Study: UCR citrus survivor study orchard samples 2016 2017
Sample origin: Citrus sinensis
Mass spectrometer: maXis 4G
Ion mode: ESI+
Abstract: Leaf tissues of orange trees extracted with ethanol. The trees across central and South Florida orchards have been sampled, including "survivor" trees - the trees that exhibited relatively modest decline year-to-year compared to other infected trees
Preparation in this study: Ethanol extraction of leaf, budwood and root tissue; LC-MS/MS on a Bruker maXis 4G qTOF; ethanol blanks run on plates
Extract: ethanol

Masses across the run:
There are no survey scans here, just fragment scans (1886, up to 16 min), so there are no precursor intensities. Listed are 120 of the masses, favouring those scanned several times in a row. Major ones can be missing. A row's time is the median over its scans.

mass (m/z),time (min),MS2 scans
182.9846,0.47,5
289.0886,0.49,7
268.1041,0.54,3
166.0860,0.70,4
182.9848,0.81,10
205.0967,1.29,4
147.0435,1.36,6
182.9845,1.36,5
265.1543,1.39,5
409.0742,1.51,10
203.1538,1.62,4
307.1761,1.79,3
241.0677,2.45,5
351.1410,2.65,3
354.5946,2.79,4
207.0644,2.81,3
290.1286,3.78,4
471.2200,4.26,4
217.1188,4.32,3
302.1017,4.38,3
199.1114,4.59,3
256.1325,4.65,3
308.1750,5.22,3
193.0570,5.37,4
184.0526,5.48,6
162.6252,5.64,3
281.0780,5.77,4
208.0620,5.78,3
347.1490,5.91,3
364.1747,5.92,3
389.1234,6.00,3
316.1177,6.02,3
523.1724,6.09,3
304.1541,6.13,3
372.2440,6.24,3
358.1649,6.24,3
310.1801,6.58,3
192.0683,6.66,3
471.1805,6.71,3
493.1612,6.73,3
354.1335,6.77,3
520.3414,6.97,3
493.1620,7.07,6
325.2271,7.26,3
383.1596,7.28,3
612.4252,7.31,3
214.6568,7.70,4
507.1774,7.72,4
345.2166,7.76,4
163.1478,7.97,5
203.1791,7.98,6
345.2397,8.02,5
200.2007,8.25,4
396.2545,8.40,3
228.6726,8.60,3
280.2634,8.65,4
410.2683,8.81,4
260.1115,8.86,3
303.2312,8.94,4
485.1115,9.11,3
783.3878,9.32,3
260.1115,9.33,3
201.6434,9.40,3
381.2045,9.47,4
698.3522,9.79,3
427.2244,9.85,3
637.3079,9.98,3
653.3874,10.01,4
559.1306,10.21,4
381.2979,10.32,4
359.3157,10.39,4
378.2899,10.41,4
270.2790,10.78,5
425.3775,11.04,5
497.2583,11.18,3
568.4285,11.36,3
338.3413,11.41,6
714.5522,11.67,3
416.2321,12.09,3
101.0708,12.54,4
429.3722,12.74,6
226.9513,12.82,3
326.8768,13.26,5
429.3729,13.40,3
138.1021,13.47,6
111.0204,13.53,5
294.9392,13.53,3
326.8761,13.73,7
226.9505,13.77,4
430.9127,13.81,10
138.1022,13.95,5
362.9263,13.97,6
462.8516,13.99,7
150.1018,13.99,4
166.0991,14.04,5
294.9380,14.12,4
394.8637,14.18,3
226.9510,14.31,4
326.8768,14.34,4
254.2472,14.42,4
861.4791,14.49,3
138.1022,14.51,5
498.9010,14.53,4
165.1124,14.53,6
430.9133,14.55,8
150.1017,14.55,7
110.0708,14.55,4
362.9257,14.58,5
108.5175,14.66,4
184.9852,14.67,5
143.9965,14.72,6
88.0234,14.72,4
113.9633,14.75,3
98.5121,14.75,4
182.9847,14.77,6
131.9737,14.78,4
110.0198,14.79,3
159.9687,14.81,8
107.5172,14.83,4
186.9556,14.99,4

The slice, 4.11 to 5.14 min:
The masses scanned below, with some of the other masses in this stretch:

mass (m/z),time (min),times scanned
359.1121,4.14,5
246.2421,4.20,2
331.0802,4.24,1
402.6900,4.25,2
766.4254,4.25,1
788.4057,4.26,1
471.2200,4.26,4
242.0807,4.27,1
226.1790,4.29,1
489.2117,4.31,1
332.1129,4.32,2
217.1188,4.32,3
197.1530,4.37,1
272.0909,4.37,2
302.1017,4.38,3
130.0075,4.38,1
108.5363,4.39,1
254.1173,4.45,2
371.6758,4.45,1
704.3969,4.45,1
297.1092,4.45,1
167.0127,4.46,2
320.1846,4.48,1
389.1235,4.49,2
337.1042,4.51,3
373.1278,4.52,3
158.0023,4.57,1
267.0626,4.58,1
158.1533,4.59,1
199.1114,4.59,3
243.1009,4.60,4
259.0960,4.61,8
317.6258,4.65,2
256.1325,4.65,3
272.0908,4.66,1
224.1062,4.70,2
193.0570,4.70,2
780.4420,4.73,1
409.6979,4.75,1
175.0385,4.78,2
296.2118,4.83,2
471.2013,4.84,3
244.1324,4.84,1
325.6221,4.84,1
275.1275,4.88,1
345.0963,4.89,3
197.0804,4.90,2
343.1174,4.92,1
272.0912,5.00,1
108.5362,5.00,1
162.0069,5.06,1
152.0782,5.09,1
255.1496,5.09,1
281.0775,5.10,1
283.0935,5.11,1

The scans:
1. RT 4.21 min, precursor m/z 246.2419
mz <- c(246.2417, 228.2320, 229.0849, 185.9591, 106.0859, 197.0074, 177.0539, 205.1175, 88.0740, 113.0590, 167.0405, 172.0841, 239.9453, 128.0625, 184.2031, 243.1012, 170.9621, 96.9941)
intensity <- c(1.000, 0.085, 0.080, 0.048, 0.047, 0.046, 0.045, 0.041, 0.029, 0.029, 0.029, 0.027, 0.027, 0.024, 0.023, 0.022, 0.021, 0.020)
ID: Ion formula probably C14H32NO2+.

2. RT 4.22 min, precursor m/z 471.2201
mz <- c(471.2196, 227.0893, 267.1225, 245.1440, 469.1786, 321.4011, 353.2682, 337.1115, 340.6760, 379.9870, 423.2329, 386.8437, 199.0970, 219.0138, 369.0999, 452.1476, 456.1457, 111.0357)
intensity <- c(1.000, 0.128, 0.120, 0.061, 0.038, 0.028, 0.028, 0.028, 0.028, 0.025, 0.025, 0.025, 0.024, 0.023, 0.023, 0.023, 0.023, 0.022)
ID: Ion formula C21H36NaO10+; adduct and structure open. This scan alone may not settle the call.

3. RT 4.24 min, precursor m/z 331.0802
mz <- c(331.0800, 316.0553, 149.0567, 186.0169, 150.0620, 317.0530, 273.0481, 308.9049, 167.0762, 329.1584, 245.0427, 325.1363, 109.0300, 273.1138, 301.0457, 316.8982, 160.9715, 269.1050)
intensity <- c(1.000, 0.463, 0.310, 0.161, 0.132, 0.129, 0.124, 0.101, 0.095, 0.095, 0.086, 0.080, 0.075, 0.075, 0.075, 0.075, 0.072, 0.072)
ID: Ion formula probably C17H15O7+.

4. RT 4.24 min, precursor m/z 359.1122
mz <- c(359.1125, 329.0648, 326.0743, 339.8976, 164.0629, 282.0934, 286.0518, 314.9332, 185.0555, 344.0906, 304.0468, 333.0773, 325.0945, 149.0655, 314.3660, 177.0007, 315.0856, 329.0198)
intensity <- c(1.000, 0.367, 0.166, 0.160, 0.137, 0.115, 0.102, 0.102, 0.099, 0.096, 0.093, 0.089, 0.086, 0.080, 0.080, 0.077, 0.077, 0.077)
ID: Ion formula C19H19O7+; adduct and structure open.

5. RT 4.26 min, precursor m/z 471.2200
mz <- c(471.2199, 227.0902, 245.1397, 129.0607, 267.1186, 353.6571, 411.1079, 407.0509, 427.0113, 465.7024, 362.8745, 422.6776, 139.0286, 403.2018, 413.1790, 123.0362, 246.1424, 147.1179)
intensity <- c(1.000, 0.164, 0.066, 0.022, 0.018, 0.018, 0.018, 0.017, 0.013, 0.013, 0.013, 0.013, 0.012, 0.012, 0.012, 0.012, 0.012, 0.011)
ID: Ion formula probably C21H36NaO10+. This scan alone may not settle the call.
Peak assignments: 471.2199 C21H36NaO10+ (precursor) | 267.1186 C12H20NaO5+ | 227.0902 C11H15O5+

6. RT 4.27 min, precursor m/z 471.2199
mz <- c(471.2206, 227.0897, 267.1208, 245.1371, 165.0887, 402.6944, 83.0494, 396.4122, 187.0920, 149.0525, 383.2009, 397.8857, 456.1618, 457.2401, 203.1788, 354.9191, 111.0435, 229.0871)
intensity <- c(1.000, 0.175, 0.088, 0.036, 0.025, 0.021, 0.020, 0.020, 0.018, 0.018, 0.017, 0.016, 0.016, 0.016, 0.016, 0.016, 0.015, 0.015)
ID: Ion formula probably C21H36NaO10+. This scan alone may not settle the call.
Peak assignments: 471.2206 C21H36NaO10+ (precursor) | 383.2009 C18H32NaO7+ (loss of C3H4O3) | 245.1371 C12H21O5+ | 203.1788 C15H23+ | 165.0887 C8H14NaO2+ | 111.0435 C6H7O2+ | 83.0494 C5H7O+

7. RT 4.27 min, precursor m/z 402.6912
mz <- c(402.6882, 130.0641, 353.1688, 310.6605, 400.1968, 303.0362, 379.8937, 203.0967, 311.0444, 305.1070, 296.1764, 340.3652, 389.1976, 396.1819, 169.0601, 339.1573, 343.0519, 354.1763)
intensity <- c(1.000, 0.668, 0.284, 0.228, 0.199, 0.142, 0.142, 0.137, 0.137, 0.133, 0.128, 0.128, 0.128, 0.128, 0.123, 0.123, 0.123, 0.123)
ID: Low-mass fragments fit 169.0601 C7H9N2O3+, 130.0641 C9H8N+. No confident formula. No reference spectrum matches.

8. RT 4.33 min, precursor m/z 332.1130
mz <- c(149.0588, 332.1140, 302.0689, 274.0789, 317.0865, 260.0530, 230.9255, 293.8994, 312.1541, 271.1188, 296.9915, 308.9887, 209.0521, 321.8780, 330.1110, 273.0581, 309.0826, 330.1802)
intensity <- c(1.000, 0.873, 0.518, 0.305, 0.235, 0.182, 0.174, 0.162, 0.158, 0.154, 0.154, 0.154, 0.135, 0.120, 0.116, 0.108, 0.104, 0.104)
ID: Ion formula C17H18NO6+; adduct and structure open. This scan alone may not settle the call.

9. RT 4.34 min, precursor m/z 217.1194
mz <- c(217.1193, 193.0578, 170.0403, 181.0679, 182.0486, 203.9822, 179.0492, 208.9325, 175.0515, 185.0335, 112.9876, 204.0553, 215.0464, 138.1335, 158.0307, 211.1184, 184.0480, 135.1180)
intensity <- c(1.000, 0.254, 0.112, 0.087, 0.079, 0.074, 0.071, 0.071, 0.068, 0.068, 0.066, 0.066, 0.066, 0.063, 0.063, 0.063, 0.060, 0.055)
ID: Ion formula C12H18NaO2+; adduct and structure open. Another ion of the same compound would help confirm this.

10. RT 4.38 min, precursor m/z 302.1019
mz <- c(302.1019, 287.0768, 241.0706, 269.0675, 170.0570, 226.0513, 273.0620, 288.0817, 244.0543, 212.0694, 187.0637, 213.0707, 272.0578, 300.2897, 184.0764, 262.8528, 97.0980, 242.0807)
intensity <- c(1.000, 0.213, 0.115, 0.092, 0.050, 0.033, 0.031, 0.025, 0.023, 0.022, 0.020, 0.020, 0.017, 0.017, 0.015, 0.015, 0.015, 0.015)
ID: Ion formula C16H16NO5+; adduct and structure open. This scan alone may not settle the call.
Peak assignments: 302.1019 C16H16NO5+ (precursor) | 287.0768 C15H13NO5+• | 273.0620 C14H11NO5+• | 269.0675 C15H11NO4+• | 242.0807 C14H12NO3+ (loss of C2H4O2) | 212.0694 C13H10NO2+ (loss of C3H6O3) | 184.0764 C12H10NO+ (loss of C4H6O4) | 170.0570 C8H10O4+•

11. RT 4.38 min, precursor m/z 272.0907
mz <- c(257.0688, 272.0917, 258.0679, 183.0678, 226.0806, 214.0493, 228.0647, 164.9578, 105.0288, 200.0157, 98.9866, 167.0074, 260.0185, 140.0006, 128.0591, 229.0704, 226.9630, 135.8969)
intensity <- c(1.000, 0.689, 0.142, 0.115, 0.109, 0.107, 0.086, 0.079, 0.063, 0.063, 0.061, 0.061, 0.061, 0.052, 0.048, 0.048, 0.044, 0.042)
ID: Ion formula C15H14NO4+; adduct and structure open. This scan alone may not settle the call.
Peak assignments: 272.0917 C15H14NO4+ (precursor) | 257.0688 C14H11NO4+• | 228.0647 C13H10NO3+ (loss of C2H4O) | 214.0493 C12H8NO3+ (loss of C3H6O) | 183.0678 C12H9NO+•

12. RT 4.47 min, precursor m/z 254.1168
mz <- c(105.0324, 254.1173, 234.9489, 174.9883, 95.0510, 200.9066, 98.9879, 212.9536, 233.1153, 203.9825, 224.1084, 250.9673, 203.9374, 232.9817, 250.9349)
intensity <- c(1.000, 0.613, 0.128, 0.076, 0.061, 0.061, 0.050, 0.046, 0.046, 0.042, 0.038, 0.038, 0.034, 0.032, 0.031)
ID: Ion formula probably C16H16NO2+. This scan alone may not settle the call.
Peak assignments: 254.1173 C16H16NO2+ (precursor) | 105.0324 C7H5O+ (loss of C9H11NO)

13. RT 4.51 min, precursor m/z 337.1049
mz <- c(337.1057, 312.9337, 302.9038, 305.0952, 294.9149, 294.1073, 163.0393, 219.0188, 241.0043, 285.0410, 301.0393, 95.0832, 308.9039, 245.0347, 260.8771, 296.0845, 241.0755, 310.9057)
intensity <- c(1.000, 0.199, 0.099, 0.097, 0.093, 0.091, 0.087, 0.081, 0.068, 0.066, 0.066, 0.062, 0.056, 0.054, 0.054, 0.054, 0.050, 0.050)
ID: Ion formula probably C18H18NaO5+. Another ion of the same compound would help confirm this.

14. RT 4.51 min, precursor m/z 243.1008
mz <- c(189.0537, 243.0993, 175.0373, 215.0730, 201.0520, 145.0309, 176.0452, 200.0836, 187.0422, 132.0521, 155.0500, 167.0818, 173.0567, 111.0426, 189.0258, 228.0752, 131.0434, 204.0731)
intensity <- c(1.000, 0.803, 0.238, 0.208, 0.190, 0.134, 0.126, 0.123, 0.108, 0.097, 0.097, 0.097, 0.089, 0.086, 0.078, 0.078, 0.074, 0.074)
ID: Ion formula probably C15H15O3+. This scan alone may not settle the call.
Peak assignments: 243.0993 C15H15O3+ (precursor) | 200.0836 C13H12O2+• | 189.0537 C11H9O3+ (loss of C4H6) | 176.0452 C10H8O3+•

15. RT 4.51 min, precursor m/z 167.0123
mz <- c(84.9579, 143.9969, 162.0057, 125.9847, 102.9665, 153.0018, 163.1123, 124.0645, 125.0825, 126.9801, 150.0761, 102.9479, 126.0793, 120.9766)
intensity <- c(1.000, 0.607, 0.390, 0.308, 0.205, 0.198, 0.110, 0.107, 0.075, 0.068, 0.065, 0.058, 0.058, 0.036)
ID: Reads as inorganic or metal-containing ion.

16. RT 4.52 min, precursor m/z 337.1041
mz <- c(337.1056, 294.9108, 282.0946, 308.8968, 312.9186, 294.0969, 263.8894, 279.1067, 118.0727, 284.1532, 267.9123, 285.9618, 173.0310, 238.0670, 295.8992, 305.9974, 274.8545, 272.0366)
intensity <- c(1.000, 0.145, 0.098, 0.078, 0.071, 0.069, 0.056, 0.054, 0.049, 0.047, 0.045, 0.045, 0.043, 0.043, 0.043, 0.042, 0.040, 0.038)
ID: Ion formula C18H18NaO5+; adduct and structure open. Another ion of the same compound would help confirm this.

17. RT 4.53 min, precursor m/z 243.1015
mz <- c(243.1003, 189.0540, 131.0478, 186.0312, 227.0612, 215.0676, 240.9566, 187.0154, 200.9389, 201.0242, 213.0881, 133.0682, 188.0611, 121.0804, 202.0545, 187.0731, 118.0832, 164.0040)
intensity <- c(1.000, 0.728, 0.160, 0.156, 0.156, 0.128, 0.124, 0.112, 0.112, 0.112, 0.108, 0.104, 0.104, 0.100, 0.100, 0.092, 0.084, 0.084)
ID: Ion formula probably C15H15O3+.

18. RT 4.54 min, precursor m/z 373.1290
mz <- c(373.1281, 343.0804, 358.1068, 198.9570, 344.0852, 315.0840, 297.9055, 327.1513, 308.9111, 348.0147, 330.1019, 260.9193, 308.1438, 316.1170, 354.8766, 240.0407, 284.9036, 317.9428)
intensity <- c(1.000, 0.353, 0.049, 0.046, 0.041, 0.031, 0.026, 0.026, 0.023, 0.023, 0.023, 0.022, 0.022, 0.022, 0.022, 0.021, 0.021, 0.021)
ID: Ion formula probably C20H21O7+.
Peak assignments: 373.1281 C20H21O7+ (precursor) | 343.0804 C18H15O7+ (loss of C2H6) | 315.0840 C17H15O6+ (loss of C3H6O)

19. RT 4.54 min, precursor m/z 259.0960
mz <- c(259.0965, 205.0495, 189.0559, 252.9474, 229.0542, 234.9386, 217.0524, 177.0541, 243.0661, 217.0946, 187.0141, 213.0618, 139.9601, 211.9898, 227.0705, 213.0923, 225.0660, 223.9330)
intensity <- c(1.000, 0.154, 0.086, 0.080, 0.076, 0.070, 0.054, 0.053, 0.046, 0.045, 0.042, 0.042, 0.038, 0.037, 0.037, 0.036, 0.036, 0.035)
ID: C15H15O4+; most likely C15H14O4 as [M+H]+. No structure assigned.

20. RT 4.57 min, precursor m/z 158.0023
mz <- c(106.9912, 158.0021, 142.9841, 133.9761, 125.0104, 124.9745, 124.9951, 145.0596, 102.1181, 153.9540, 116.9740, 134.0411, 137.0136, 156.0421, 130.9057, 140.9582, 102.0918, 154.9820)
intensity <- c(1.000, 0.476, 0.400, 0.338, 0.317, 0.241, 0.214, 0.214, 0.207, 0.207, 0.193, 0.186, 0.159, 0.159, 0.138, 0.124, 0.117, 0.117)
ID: Reads as inorganic or metal-containing ion. This scan alone may not settle the call.

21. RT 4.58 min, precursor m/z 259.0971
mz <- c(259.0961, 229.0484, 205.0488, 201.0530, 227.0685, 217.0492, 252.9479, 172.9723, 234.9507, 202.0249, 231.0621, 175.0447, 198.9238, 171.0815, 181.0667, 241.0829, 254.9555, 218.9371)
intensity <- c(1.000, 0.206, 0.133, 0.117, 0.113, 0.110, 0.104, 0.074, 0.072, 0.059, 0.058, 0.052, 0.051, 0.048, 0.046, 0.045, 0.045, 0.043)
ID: Ion formula C15H15O4+; adduct and structure open.

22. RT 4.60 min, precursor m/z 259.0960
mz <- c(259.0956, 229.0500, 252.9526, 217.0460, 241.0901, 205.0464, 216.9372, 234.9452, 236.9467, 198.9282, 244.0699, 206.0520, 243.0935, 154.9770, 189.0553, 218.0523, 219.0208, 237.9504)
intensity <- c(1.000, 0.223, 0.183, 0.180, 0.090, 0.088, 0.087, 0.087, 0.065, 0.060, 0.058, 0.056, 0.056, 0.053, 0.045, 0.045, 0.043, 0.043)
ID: Ion formula C15H15O4+; adduct and structure open.

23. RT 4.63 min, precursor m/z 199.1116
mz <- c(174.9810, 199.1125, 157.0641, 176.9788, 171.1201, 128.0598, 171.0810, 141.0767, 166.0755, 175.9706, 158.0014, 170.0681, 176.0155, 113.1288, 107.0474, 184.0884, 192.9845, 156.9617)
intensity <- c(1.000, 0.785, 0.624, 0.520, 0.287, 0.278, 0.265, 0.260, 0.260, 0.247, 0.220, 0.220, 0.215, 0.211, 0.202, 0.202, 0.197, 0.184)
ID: Ion formula probably C14H15O+. Some main peaks are unassigned, so the spectrum may be mixed.

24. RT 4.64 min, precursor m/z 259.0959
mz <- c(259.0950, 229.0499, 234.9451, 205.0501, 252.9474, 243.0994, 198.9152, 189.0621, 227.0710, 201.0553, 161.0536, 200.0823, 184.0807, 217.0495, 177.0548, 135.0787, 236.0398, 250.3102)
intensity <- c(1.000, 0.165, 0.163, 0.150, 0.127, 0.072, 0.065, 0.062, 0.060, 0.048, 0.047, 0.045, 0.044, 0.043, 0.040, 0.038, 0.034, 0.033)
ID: Ion formula C15H15O4+; adduct and structure open.

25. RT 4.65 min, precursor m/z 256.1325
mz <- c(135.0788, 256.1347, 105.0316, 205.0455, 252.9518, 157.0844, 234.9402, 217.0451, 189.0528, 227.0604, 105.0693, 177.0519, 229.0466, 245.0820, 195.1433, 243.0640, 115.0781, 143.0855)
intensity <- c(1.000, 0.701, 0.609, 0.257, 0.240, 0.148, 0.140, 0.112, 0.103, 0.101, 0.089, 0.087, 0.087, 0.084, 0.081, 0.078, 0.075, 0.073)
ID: Low-mass fragments fit 143.0855 C11H11+, 105.0693 C8H9+. No confident formula. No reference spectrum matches.

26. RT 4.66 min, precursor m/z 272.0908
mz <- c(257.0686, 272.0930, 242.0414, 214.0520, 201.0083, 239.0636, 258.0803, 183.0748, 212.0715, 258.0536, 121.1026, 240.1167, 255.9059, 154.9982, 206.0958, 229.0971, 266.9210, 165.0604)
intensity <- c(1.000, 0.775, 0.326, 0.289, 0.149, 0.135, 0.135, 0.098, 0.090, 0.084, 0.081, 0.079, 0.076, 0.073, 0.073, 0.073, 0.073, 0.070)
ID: C15H14NO4+; most likely C15H13NO4 as [M+H]+. No structure assigned.

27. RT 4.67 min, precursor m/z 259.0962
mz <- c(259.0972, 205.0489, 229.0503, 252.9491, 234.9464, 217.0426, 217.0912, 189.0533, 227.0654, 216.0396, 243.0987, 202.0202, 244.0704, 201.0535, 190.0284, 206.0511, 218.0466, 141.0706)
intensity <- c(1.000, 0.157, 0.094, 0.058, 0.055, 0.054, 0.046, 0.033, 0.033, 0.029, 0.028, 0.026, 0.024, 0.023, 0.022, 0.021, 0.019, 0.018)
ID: Ion formula C15H15O4+; adduct and structure open.

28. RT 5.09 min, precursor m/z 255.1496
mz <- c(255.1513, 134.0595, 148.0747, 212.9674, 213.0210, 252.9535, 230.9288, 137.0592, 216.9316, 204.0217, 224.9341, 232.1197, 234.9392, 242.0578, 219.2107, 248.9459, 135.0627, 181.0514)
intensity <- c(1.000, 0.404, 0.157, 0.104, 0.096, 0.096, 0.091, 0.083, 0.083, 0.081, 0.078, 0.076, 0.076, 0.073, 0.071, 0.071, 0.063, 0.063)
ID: Candidate ion formulas, none certain: C16H19N2O+ 0.11. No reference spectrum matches.

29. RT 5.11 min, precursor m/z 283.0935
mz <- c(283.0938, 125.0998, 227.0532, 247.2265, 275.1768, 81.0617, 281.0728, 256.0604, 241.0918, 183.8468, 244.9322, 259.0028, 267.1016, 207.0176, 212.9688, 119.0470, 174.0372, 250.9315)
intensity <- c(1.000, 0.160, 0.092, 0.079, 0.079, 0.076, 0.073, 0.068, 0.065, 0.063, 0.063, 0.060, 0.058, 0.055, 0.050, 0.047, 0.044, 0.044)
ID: Ion formula C15H16NaO4+; adduct and structure open. Another ion of the same compound would help confirm this.

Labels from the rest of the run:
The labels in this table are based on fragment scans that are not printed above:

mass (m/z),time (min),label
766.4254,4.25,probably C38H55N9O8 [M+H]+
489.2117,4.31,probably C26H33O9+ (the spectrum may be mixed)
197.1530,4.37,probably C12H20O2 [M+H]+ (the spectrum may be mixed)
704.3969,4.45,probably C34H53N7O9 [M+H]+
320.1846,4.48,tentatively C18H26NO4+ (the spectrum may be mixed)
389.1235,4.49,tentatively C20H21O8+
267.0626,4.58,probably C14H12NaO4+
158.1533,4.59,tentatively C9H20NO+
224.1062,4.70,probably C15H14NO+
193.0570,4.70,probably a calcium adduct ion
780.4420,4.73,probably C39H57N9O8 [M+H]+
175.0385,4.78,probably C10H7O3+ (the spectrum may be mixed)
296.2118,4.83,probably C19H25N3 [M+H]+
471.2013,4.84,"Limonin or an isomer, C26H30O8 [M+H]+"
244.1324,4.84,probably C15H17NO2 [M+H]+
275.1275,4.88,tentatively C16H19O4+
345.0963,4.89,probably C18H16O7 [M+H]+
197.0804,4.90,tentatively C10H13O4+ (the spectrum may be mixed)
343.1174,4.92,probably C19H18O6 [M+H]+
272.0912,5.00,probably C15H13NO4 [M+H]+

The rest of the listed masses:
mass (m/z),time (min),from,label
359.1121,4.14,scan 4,probably C19H19O7+
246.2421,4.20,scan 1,tentatively C14H32NO2+
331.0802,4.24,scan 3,tentatively C17H15O7+
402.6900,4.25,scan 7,unassigned
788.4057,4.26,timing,probably [M+Na]+ of the molecule that gives 766.4254 (C38H55N9O8)
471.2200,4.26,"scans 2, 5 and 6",probably C21H36NaO10+
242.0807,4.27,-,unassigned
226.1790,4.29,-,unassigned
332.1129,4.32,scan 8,probably C17H18NO6+
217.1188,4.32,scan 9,probably C12H18NaO2+
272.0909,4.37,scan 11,probably C15H14NO4+
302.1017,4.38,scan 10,probably C16H16NO5+
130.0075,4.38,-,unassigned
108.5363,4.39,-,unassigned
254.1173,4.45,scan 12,tentatively C16H16NO2+
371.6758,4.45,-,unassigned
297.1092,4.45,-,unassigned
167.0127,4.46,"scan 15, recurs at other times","probably an inorganic or metal-containing ion (perhaps background, or a peak's tail)"
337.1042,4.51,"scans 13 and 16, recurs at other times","tentatively C18H18NaO5+ (perhaps background, or a peak's tail)"
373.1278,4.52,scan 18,tentatively C20H21O7+
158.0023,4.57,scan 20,probably an inorganic or metal-containing ion
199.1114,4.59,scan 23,tentatively C14H15O+ (the spectrum may be mixed)
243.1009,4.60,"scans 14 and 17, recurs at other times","tentatively C15H15O3+ (perhaps background, or a peak's tail)"
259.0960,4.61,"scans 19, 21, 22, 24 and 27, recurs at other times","probably C15H14O4 [M+H]+ (perhaps background, or a peak's tail)"
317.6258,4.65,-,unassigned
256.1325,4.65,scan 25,unassigned
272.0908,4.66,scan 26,probably C15H13NO4 [M+H]+
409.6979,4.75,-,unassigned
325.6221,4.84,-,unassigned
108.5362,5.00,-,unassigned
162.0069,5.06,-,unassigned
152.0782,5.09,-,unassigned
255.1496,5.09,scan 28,unassigned
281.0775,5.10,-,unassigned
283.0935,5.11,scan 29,probably C15H16NaO4+

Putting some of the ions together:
- At 4.25 min, 2 masses probably come from one molecule, C38H55N9O8: 766.4254 [M+H]+ and 788.4057 [M+Na]+.